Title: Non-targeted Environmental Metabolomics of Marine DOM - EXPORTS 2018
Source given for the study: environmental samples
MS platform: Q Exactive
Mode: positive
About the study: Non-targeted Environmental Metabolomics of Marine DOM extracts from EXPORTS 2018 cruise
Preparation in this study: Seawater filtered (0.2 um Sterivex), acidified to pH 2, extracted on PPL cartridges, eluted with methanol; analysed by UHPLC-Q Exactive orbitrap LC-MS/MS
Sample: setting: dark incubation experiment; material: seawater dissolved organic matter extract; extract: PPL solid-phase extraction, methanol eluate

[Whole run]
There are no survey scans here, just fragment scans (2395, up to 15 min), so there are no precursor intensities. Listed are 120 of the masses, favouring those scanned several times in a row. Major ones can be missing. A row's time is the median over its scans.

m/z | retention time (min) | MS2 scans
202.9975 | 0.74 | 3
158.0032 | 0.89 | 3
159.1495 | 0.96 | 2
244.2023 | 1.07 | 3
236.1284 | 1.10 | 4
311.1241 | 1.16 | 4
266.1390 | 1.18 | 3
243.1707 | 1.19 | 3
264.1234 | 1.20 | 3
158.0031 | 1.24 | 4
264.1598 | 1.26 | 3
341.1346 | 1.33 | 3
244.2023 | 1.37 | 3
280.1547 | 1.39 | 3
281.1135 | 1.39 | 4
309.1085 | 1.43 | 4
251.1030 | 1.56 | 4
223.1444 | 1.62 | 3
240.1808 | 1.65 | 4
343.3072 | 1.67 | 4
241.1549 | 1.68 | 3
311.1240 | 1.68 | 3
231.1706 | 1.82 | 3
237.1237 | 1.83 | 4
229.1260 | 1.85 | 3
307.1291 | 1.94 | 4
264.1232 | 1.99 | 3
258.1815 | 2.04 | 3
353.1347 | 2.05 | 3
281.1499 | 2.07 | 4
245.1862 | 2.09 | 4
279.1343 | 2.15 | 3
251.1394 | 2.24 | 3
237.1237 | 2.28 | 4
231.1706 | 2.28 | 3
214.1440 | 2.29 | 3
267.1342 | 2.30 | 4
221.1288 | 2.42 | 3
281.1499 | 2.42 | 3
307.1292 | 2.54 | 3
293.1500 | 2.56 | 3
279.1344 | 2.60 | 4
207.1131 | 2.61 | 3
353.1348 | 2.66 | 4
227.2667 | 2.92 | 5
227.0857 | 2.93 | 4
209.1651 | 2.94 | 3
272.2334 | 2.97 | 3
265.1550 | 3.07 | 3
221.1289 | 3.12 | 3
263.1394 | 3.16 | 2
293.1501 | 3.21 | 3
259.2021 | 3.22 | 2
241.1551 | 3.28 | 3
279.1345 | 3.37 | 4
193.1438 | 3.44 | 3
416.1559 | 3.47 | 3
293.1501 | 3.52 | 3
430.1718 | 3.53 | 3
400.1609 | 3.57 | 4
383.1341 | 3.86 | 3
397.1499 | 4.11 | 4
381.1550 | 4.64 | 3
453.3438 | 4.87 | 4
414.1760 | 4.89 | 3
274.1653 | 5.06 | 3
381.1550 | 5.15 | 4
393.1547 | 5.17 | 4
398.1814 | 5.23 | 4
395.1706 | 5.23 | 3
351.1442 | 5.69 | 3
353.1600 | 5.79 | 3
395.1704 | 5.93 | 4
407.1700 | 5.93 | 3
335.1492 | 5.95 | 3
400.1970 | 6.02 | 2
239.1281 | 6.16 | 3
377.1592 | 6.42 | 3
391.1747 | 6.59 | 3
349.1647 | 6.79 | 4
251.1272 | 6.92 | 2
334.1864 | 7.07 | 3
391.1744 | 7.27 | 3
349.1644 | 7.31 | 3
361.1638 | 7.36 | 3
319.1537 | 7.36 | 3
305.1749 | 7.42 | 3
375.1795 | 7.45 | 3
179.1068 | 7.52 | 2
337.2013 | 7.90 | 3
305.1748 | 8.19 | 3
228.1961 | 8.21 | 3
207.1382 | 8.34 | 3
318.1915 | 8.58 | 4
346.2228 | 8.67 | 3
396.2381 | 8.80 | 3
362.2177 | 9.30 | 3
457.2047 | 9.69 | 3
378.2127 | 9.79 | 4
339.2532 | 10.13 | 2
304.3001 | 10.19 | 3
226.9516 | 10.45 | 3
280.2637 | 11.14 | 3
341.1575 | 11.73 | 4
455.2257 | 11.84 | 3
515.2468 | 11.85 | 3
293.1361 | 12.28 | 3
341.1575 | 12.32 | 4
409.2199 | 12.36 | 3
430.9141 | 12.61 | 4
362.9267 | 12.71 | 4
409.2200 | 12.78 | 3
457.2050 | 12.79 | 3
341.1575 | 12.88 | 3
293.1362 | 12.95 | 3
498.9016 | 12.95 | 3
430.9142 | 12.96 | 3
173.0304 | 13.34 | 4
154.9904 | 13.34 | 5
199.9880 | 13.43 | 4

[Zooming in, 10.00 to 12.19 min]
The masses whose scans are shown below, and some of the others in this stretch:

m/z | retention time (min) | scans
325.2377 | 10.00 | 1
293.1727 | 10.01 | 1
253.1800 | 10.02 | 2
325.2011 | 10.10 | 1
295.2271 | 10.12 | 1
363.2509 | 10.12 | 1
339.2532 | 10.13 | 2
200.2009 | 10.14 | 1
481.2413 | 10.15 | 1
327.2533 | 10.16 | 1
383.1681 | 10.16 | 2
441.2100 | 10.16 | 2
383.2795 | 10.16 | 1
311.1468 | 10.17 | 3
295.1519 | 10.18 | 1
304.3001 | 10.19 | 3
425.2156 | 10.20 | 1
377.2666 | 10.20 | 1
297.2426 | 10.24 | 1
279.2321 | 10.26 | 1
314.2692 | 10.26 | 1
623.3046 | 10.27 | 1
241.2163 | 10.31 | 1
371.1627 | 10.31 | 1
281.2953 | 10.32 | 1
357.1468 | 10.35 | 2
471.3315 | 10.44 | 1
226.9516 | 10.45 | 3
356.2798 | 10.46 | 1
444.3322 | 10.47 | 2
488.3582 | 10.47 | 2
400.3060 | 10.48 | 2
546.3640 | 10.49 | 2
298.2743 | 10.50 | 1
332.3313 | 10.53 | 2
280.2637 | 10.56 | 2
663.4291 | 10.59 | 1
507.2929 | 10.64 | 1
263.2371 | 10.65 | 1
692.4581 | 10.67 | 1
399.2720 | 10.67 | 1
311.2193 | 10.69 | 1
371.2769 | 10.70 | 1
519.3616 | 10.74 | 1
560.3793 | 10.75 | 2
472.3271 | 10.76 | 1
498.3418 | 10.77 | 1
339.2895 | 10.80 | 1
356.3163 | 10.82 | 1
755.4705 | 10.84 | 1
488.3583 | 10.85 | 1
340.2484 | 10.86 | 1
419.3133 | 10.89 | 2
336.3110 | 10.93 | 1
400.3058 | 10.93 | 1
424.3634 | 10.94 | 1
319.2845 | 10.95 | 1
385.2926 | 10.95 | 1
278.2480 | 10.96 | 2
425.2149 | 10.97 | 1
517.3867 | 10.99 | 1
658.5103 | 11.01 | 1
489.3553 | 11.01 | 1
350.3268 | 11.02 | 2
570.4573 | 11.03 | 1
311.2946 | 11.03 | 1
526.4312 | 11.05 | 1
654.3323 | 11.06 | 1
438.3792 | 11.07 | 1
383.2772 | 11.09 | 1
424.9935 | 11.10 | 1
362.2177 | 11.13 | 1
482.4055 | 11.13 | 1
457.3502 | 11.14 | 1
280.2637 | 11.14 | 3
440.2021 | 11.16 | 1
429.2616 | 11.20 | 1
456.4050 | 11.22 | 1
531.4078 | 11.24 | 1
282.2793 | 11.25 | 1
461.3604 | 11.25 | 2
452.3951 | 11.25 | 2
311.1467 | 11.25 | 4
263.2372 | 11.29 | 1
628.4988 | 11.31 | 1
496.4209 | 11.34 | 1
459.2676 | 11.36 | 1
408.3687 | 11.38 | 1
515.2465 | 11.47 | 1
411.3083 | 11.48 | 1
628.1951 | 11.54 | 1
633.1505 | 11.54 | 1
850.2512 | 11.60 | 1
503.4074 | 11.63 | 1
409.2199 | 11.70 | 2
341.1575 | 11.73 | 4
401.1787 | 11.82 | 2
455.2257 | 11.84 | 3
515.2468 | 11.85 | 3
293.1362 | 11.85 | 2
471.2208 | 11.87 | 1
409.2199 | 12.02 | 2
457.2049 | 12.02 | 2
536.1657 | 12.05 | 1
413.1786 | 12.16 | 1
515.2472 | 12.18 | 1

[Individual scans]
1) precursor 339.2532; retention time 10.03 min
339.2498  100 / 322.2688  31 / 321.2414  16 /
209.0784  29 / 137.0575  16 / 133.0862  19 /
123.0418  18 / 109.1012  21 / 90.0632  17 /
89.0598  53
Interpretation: Fragments with one fitting formula: 133.0862 C6H13O3+, 109.1012 C8H13+, 89.0598 C4H9O2+. Commonly read as 133.0862 (polyethylene glycol unit), 89.0598 (polyethylene glycol unit), though other structures fit.

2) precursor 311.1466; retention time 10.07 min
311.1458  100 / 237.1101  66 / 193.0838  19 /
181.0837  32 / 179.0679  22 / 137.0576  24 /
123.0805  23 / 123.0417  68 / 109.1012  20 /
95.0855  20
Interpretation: Ion C14H24NaO6+, likely [M+Na]+ of C14H24O6; structure open.
Assigned peaks:
  95.0855: C7H11+
  109.1012: C8H13+
  123.0417: C5H8NaO2+
  137.0576: C6H10NaO2+
  179.0679: C8H12NaO3+
  181.0837: C8H14NaO3+
  193.0838: C9H14NaO3+
  237.1101: C11H18NaO4+
  311.1458: C14H24NaO6+ (precursor)

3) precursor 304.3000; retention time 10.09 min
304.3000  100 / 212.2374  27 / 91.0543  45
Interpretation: [M]+ of C21H38N: Benzododecinium, CCCCCCCCCCCC[N+](C)(C)Cc1ccccc1, or an isomer much like it. Class: Benzene and substituted derivatives.
Assigned peaks:
  91.0543: C7H7+
  212.2374: C14H30N+
  304.3000: C21H38N+ (precursor)

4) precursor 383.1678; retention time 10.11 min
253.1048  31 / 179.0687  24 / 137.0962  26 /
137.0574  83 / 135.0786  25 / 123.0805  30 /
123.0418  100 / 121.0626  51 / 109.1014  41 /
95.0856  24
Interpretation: Tentative formulas, best first: C17H28NaO8+, score 0.30. Fragments with one fitting formula: 137.0962 C9H13O+, 109.1014 C8H13+, 95.0856 C7H11+.

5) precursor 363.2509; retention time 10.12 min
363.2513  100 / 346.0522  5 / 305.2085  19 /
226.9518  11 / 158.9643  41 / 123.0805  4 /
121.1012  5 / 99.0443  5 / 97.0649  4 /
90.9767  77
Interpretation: Fragments with one fitting formula: 121.1012 C9H13+, 99.0443 C5H7O2+, 97.0649 C6H9O+.

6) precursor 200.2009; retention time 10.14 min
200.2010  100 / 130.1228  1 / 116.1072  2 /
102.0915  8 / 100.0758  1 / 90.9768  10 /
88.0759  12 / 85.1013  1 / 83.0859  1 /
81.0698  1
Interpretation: Likely Dodecanamide, CCCCCCCCCCCC(N)=O or a close isomer (C12H25NO, [M+H]+).
Assigned peaks:
  81.0698: C6H9+
  83.0859: C6H11+
  85.1013: C6H13+
  88.0759: C4H10NO+
  100.0758: C5H10NO+
  102.0915: C5H12NO+
  116.1072: C6H14NO+
  130.1228: C7H16NO+
  200.2010: C12H26NO+ (precursor)

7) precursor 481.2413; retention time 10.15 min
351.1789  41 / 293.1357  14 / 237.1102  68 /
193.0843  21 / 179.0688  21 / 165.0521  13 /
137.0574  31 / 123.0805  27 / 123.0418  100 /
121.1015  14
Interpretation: Tentative formulas, best first: C23H38NaO9+, score 0.32. Fragments with one fitting formula: 121.1015 C9H13+.

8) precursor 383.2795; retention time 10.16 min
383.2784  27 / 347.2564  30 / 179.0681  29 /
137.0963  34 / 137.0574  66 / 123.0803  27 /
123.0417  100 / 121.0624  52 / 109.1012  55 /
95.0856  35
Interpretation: Ion formula C22H39O5+; adduct and structure open. This ion alone may not settle the call.

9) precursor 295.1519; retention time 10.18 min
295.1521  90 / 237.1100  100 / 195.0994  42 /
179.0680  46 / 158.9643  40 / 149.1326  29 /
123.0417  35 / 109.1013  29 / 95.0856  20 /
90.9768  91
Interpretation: Tentative composition C14H24NaO5+.
Assigned peaks:
  95.0856: C7H11+
  109.1013: C8H13+
  123.0417: C5H8NaO2+
  149.1326: C11H17+
  179.0680: C8H12NaO3+
  195.0994: C9H16NaO3+
  237.1100: C11H18NaO4+
  295.1521: C14H24NaO5+ (precursor)

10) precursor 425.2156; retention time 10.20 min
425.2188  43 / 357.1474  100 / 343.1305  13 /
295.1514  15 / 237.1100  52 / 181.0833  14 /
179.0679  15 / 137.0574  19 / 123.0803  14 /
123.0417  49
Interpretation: Ion C20H34NaO8+, likely [M+Na]+ of C20H34O8; structure open.
Assigned peaks:
  123.0417: C5H8NaO2+
  137.0574: C6H10NaO2+
  179.0679: C8H12NaO3+
  181.0833: C8H14NaO3+
  237.1100: C11H18NaO4+
  295.1514: C14H24NaO5+
  425.2188: C20H34NaO8+ (precursor)

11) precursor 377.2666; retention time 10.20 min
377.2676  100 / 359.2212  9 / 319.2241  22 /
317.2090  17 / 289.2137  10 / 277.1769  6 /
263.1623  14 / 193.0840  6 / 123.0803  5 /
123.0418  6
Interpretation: Ion C21H38NaO4+, likely [M+Na]+ of C21H38O4; structure open.
Assigned peaks:
  123.0418: C5H8NaO2+
  193.0840: C9H14NaO3+
  263.1623: C14H24NaO3+
  277.1769: C15H26NaO3+
  289.2137: C17H30NaO2+
  317.2090: C18H30NaO3+
  319.2241: C18H32NaO3+
  377.2676: C21H38NaO4+ (precursor)

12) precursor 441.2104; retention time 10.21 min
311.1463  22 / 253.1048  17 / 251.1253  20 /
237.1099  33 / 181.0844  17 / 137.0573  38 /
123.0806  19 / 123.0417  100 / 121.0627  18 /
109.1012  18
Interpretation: Fragments with one fitting formula: 109.1012 C8H13+.

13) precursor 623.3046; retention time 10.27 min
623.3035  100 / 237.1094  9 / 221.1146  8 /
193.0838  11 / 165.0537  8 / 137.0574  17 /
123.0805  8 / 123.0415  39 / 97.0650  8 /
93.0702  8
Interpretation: Likely (AA-BD)3 cyclic, O=C1CCCCC(=O)OCCCCOC(=O)CCCCC(=O)OCCCCOC(=O)CCCCC(=O)OCCCCO1 (C30H48O12, [M+Na]+). Class: Carboxylic acids and derivatives. This ion alone may not settle the call.
Assigned peaks:
  93.0702: C7H9+
  97.0650: C6H9O+
  123.0415: C5H8NaO2+
  137.0574: C6H10NaO2+
  193.0838: C9H14NaO3+
  221.1146: C11H18NaO3+
  237.1094: C11H18NaO4+
  623.3035: C30H48NaO12+ (precursor)

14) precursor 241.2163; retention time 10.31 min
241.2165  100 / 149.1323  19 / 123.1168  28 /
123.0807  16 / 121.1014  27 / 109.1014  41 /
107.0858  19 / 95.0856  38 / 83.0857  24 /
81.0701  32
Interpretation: Ion C15H29O2+, likely [M+H]+ of C15H28O2; structure open.
Assigned peaks:
  81.0701: C6H9+
  83.0857: C6H11+
  95.0856: C7H11+
  107.0858: C8H11+
  109.1014: C8H13+
  121.1014: C9H13+
  123.1168: C9H15+
  241.2165: C15H29O2+ (precursor)

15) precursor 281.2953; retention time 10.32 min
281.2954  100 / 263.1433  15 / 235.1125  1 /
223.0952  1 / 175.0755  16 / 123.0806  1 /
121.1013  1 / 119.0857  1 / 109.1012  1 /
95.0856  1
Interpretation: Fragments with one fitting formula: 109.1012 C8H13+, 95.0856 C7H11+.

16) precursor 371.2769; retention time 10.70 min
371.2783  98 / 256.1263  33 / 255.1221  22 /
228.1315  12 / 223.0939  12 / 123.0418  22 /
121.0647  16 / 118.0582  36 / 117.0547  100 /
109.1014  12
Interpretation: Ion C19H40NaO5+, likely [M+Na]+ of C19H40O5; structure open. Class: Organooxygen compounds. This ion alone may not settle the call.
Assigned peaks:
  109.1014: C8H13+
  117.0547: C5H9O3+
  121.0647: C8H9O+
  371.2783: C19H40NaO5+ (precursor)

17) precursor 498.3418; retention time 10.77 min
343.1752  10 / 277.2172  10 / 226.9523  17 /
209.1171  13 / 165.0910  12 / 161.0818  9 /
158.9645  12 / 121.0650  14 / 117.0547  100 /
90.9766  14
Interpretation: Fragments with one fitting formula: 121.0650 C8H9O+, 117.0547 C5H9O3+.

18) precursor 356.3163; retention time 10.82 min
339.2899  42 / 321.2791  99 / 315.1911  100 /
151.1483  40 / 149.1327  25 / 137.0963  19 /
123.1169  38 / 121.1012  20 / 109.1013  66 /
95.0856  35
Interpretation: Ion C21H42NO3+, likely [M+NH4]+ of C21H38O3; structure open.
Assigned peaks:
  95.0856: C7H11+
  109.1013: C8H13+
  121.1012: C9H13+
  123.1169: C9H15+
  137.0963: C9H13O+
  149.1327: C11H17+
  151.1483: C11H19+
  321.2791: C21H37O2+
  339.2899: C21H39O3+

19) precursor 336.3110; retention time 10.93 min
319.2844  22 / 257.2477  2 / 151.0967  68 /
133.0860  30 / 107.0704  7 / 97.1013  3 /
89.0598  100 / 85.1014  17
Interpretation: Likely Triethylene Glycol Monododecyl Ether, CCCCCCCCCCCCOCCOCCOCCO or a close isomer (C18H38O4, [M+NH4]+). Class: Organooxygen compounds.
Assigned peaks:
  85.1014: C6H13+
  107.0704: C4H11O3+
  151.0967: C6H15O4+
  319.2844: C18H39O4+

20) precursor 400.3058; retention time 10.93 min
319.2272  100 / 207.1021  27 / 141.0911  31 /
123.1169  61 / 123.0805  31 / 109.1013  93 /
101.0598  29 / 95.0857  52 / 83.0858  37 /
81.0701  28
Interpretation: Tentative formulas, best first: C22H42NO5+, score 0.87. Under C22H42NO5+: assigned product ions: 319.2272 C20H31O3+, 207.1021 C12H15O3+, 141.0911 C8H13O2+, 123.1169 C9H15+, 109.1013 C8H13+, 101.0598 C5H9O2+, 95.0857 C7H11+, 83.0858 C6H11+, 81.0701 C6H9+.

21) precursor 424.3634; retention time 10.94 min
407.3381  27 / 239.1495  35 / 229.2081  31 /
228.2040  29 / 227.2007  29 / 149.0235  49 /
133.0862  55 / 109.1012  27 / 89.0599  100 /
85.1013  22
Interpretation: [M+NH4]+ of C22H46O6; a weak lead is Laureth-5, CCCCCCCCCCCCOCCOCCOCCOCCOCCO or something close to it.
Assigned peaks:
  85.1013: C6H13+
  109.1012: C8H13+
  227.2007: C14H27O2+
  239.1495: C10H23O6+
  407.3381: C22H47O6+

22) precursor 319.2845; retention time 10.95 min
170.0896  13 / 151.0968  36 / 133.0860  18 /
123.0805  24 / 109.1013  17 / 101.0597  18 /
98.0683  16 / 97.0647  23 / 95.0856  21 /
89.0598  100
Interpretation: Appears at about the same time as scan 19, and together they fit one molecule, C18H38O4, as [M+NH4]+ there and [M+H]+ here. [M+H]+ of C18H38O4; a weak lead is Triethylene Glycol Monododecyl Ether, CCCCCCCCCCCCOCCOCCOCCO or something close to it. Class: Organooxygen compounds.
Assigned peaks:
  95.0856: C7H11+
  97.0647: C6H9O+
  101.0597: C5H9O2+
  109.1013: C8H13+
  151.0968: C6H15O4+

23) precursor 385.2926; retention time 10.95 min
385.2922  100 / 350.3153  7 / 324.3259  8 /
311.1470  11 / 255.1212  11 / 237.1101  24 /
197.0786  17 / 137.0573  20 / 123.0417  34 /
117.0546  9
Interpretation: Likely 3,6,9,12-Tetraoxatetracosan-1-ol, CCCCCCCCCCCCOCCOCCOCCOCCO or a close isomer (C20H42O5, [M+Na]+). Class: Organooxygen compounds. This ion alone may not settle the call.
Assigned peaks:
  117.0546: C5H9O3+
  385.2922: C20H42NaO5+ (precursor)

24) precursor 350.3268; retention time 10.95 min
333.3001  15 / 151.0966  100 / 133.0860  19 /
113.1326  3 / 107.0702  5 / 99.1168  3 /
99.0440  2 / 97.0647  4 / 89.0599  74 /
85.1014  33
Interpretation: [M+NH4]+ of C19H40O4; a weak lead is 2-[2-(2-tridecoxyethoxy)ethoxy]ethanol, CCCCCCCCCCCCCOCCOCCOCCO or something close to it. Class: Organooxygen compounds.
Assigned peaks:
  85.1014: C6H13+
  97.0647: C6H9O+
  107.0702: C4H11O3+
  151.0966: C6H15O4+
  333.3001: C19H41O4+

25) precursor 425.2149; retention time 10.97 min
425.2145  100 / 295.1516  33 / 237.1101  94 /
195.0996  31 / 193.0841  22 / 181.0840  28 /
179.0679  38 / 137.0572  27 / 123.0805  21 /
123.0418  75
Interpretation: Ion C20H34NaO8+, likely [M+Na]+ of C20H34O8; structure open.
Assigned peaks:
  123.0418: C5H8NaO2+
  137.0572: C6H10NaO2+
  179.0679: C8H12NaO3+
  181.0840: C8H14NaO3+
  193.0841: C9H14NaO3+
  195.0996: C9H16NaO3+
  237.1101: C11H18NaO4+
  295.1516: C14H24NaO5+
  425.2145: C20H34NaO8+ (precursor)

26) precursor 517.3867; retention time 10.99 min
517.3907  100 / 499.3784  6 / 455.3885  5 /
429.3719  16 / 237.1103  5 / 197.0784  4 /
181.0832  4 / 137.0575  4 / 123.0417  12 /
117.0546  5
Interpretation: Fragments with one fitting formula: 117.0546 C5H9O3+.

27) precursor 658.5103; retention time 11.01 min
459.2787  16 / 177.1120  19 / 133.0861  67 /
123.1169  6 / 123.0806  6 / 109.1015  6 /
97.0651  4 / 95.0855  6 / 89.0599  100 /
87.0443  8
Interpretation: Ion C33H72NO11+, likely [M+NH4]+ of C33H68O11; structure open. Class: Organooxygen compounds.
Ranked candidates for C33H68O11 [M+NH4]+:
  C13-Alcohol-10-ethoxylate, CCCCCCCCCCCCCOCCOCCOCCOCCOCCOCCOCCOCCOCCOCCO: 22%
  CCCCCCCCCCCC(C)OCCOCCOCCOCCOCCOCCOCCOCCOCCOCCO: 20%
  CC(C)CCCCCCCCCCOCCOCCOCCOCCOCCOCCOCCOCCOCCOCCO: 5%
  other: 53%
Assigned peaks:
  87.0443: C4H7O2+
  89.0599: C4H9O2+
  95.0855: C7H11+
  97.0651: C6H9O+
  109.1015: C8H13+
  123.1169: C9H15+
  133.0861: C6H13O3+
  177.1120: C8H17O4+

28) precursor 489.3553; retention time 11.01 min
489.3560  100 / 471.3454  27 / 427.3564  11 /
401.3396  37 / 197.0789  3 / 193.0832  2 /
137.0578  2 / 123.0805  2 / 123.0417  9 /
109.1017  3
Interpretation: Tentative composition C28H50NaO5+.
Assigned peaks:
  109.1017: C8H13+
  123.0417: C5H8NaO2+
  137.0578: C6H10NaO2+
  193.0832: C9H14NaO3+
  197.0789: C8H14NaO4+
  401.3396: C25H46NaO2+
  427.3564: C27H48NaO2+
  471.3454: C28H48NaO4+
  489.3560: C28H50NaO5+ (precursor)

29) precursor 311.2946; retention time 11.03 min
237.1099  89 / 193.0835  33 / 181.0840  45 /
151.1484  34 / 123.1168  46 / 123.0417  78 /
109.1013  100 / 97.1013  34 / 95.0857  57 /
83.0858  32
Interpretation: Ion C20H39O2+, likely [M+H]+ of C20H38O2; structure open.
Assigned peaks:
  83.0858: C6H11+
  95.0857: C7H11+
  97.1013: C7H13+
  109.1013: C8H13+
  123.1168: C9H15+
  151.1484: C11H19+

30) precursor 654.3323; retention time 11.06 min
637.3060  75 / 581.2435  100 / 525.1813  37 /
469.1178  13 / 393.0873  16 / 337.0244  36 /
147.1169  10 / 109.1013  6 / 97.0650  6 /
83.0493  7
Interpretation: Tentatively CC(C)(C)c1ccc(OP2(=O)OCC3(CO2)COP(=O)(Oc2ccc(C(C)(C)C)cc2C(C)(C)C)OC3)c(C(C)(C)C)c1 (C33H50O8P2, [M+NH4]+).
Ranked candidates for C33H50O8P2 [M+NH4]+:
  CC(C)(C)c1ccc(OP2(=O)OCC3(CO2)COP(=O)(Oc2ccc(C(C)(C)C)cc2C(C)(C)C)OC3)c(C(C)(C)C)c1: 65%
  other: 35%
Assigned peaks:
  83.0493: C5H7O+
  97.0650: C6H9O+
  109.1013: C8H13+
  147.1169: C11H15+
  337.0244: C11H15O8P2+
  393.0873: C15H23O8P2+
  469.1178: C21H27O8P2+
  525.1813: C25H35O8P2+
  581.2435: C29H43O8P2+
  637.3060: C33H51O8P2+

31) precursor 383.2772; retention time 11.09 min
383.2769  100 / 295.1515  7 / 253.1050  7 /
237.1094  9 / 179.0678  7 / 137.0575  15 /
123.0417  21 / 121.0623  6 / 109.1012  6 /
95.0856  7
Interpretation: Fragments with one fitting formula: 109.1012 C8H13+, 95.0856 C7H11+.

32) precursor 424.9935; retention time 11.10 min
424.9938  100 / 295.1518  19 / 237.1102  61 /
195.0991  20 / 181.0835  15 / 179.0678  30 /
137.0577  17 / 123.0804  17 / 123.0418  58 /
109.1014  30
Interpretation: Fragments with one fitting formula: 109.1014 C8H13+.

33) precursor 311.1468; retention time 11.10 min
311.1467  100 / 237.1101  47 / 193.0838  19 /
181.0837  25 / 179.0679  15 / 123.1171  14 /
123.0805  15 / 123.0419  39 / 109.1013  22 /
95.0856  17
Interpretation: Ion C14H24NaO6+, likely [M+Na]+ of C14H24O6; structure open.
Assigned peaks:
  95.0856: C7H11+
  109.1013: C8H13+
  123.0419: C5H8NaO2+
  123.1171: C9H15+
  179.0679: C8H12NaO3+
  181.0837: C8H14NaO3+
  193.0838: C9H14NaO3+
  237.1101: C11H18NaO4+
  311.1467: C14H24NaO6+ (precursor)

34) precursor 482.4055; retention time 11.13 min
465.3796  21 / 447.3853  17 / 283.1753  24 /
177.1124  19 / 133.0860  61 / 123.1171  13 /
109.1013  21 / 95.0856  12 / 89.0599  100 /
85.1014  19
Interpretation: Ion C25H56NO7+, likely [M+NH4]+ of C25H52O7; structure open.
Ranked candidates for C25H52O7 [M+NH4]+:
  CCCCCCCCCCCCCOCCOCCOCCOCCOCCOCCO: 13%
  CCCCCCCCCCCC(C)OCCOCCOCCOCCOCCOCCO (in silico): 7%
  other: 80%
Assigned peaks:
  85.1014: C6H13+
  95.0856: C7H11+
  109.1013: C8H13+
  123.1171: C9H15+
  283.1753: C12H27O7+
  465.3796: C25H53O7+

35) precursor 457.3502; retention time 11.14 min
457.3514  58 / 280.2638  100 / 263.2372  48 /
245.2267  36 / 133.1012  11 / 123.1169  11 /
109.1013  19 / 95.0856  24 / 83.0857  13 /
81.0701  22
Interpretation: Tentative composition C24H50NaO6+. This ion alone may not settle the call.

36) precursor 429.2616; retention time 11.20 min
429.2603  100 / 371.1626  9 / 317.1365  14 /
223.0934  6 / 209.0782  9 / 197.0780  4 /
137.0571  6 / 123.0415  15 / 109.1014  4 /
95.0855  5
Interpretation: Tentative composition C24H38NaO5+.
Assigned peaks:
  95.0855: C7H11+
  109.1014: C8H13+
  123.0415: C5H8NaO2+
  137.0571: C6H10NaO2+
  197.0780: C8H14NaO4+
  209.0782: C9H14NaO4+
  223.0934: C10H16NaO4+
  317.1365: C16H22NaO5+
  429.2603: C24H38NaO5+ (precursor)

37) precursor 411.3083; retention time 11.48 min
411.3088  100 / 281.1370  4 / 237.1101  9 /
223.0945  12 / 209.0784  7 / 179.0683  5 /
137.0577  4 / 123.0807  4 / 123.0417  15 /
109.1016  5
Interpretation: Fragments with one fitting formula: 109.1016 C8H13+.

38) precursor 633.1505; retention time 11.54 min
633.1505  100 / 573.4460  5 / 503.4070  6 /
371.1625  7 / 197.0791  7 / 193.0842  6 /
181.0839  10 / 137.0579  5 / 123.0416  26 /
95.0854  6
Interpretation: Fragments with one fitting formula: 95.0854 C7H11+.

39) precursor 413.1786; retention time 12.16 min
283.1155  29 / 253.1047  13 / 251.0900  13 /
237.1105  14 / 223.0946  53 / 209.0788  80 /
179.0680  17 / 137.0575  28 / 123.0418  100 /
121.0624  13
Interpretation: Ion C18H30NaO9+, likely [M+Na]+ of C18H30O9; structure open.
Assigned peaks:
  121.0624: C6H10NaO+
  123.0418: C5H8NaO2+
  137.0575: C6H10NaO2+
  179.0680: C8H12NaO3+
  209.0788: C9H14NaO4+
  223.0946: C10H16NaO4+
  237.1105: C11H18NaO4+
  251.0900: C11H16NaO5+
  253.1047: C11H18NaO5+
  283.1155: C12H20NaO6+

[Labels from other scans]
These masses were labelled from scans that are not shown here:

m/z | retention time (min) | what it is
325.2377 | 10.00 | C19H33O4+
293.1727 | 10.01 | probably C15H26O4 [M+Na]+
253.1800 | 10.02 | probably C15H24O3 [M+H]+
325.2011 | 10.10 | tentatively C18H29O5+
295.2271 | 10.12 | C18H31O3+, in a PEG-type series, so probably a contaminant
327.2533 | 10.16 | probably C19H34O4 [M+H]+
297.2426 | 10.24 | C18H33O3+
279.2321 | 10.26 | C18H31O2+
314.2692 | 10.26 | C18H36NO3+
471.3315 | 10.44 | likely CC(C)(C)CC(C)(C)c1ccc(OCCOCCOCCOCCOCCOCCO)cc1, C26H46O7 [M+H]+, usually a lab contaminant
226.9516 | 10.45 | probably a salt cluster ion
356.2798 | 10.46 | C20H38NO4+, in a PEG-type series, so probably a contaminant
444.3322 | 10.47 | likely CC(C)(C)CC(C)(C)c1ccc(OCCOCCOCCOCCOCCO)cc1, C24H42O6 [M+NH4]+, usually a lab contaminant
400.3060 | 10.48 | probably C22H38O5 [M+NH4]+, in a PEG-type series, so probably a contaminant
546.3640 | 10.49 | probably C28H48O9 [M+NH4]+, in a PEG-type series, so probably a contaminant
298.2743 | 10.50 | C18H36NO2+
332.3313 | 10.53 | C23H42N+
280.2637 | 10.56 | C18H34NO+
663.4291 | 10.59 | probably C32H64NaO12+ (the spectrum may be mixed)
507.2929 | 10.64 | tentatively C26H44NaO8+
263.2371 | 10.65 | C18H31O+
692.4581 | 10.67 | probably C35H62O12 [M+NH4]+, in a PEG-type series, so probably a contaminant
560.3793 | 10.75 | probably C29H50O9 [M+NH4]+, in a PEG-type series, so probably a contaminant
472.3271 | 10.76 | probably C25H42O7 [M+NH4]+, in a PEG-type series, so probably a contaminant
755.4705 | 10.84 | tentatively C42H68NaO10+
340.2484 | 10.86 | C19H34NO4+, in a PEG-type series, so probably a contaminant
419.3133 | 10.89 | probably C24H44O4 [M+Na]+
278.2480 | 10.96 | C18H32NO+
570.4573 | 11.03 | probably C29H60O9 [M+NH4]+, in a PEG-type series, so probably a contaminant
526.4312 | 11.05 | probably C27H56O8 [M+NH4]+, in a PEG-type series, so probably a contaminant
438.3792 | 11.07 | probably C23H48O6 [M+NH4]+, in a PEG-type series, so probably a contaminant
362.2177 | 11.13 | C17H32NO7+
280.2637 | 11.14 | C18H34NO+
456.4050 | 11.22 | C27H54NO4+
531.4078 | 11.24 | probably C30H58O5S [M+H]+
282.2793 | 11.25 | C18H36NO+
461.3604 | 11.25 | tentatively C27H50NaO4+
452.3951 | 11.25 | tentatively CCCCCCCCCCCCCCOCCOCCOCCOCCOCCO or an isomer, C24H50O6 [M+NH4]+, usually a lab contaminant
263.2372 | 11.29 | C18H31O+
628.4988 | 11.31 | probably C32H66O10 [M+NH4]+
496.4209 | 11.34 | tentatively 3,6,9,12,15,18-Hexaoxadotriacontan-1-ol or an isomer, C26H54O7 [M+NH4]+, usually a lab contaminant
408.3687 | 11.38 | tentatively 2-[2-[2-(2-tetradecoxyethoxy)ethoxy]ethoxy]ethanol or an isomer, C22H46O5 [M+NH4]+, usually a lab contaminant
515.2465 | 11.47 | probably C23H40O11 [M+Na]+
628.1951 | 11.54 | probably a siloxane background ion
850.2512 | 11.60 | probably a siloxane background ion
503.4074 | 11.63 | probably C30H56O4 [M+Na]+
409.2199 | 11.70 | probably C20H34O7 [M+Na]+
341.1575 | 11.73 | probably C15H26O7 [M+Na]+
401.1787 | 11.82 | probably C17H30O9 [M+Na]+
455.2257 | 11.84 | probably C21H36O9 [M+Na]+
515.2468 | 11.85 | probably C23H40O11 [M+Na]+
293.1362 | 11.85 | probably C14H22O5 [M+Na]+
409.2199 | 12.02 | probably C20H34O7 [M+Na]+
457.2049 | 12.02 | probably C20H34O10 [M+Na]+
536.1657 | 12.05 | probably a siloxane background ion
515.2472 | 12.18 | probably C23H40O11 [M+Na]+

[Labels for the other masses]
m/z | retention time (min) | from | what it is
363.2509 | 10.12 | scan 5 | no label
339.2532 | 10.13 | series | likely an ethoxylated polymer, one of a series with steps of C2H4O
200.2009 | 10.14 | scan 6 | likely Dodecanamide or an isomer, C12H25NO [M+H]+, usually a lab contaminant
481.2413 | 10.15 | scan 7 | no label
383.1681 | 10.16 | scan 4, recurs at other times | no label (perhaps background, or a peak's tail)
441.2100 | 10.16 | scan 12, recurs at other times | no label (perhaps background, or a peak's tail)
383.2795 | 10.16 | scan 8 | probably C22H39O5+, in a PEG-type series, so probably a contaminant
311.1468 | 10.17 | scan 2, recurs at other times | probably C14H24O6 [M+Na]+ (perhaps background, or a peak's tail)
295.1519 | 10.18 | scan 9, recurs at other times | tentatively C14H24NaO5+ (perhaps background, or a peak's tail)
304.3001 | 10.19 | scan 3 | Benzododecinium or an isomer, C21H38N [M]+, usually a lab contaminant
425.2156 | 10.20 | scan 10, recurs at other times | probably C20H34O8 [M+Na]+ (perhaps background, or a peak's tail)
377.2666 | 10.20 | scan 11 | probably C21H38O4 [M+Na]+
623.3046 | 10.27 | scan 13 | likely (AA-BD)3 cyclic, C30H48O12 [M+Na]+, usually a lab contaminant
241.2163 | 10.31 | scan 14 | probably C15H28O2 [M+H]+
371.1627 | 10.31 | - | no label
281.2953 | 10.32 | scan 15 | no label
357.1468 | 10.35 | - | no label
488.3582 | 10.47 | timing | probably [M+NH4]+ of the molecule that gives 471.3315 (C26H46O7), usually a lab contaminant
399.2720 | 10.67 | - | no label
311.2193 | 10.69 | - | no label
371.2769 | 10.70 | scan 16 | probably C19H40O5 [M+Na]+
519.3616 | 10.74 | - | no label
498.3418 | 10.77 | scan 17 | no label
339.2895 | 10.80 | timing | probably [M+H]+ of the molecule that gives 356.3163 (C21H38O3)
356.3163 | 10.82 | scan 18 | probably C21H38O3 [M+NH4]+
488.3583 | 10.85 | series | likely an ethoxylated polymer, one of a series with steps of C2H4O
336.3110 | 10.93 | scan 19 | likely Triethylene Glycol Monododecyl Ether or an isomer, C18H38O4 [M+NH4]+, usually a lab contaminant
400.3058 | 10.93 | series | likely an ethoxylated polymer, one of a series with steps of C2H4O
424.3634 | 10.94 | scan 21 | tentatively Laureth-5 or an isomer, C22H46O6 [M+NH4]+, usually a lab contaminant
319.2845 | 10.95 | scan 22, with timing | probably [M+H]+ of the molecule that gives 336.3110 (likely Triethylene Glycol Monododecyl Ether or an isomer), usually a lab contaminant
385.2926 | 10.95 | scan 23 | likely 3,6,9,12-Tetraoxatetracosan-1-ol or an isomer, C20H42O5 [M+Na]+, usually a lab contaminant
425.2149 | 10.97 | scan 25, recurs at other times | probably C20H34O8 [M+Na]+ (perhaps background, or a peak's tail)
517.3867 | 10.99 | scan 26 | no label
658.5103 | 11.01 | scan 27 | probably C33H68O11 [M+NH4]+
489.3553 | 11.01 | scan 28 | tentatively C28H50NaO5+
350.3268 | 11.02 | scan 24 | tentatively 2-[2-(2-tridecoxyethoxy)ethoxy]ethanol or an isomer, C19H40O4 [M+NH4]+, usually a lab contaminant
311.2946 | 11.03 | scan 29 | probably C20H38O2 [M+H]+
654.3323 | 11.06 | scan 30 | tentatively CC(C)(C)c1ccc(OP2(=O)OCC3(CO2)COP(=O)(Oc2ccc(C(C)(C)C)cc2C(C)(C)C)OC3)c(C(C)(C)C)c1, C33H50O8P2 [M+NH4]+, usually a lab contaminant
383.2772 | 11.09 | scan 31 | no label
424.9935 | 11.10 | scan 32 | no label
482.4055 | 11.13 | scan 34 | probably C25H52O7 [M+NH4]+, in a PEG-type series, so probably a contaminant
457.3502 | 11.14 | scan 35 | tentatively C24H50NaO6+
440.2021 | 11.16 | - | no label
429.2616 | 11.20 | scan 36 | tentatively C24H38NaO5+
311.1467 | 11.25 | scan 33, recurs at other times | probably C14H24O6 [M+Na]+ (perhaps background, or a peak's tail)
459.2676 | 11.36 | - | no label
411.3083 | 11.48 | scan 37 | no label
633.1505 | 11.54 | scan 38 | no label
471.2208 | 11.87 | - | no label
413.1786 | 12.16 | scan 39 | probably C18H30O9 [M+Na]+

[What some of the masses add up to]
- At 10.44 min, 2 masses probably come from one molecule, likely CC(C)(C)CC(C)(C)c1ccc(OCCOCCOCCOCCOCCOCCO)cc1 (C26H46O7), usually a lab contaminant: 471.3315 [M+H]+ and 488.3582 [M+NH4]+.
- At 10.82 min, 2 masses probably come from one molecule, C21H38O3: 356.3163 [M+NH4]+ and 339.2895 [M+H]+.
- At 10.93 min, 2 masses probably come from one molecule, likely Triethylene Glycol Monododecyl Ether or an isomer (C18H38O4), usually a lab contaminant: 336.3110 [M+NH4]+ and 319.2845 [M+H]+.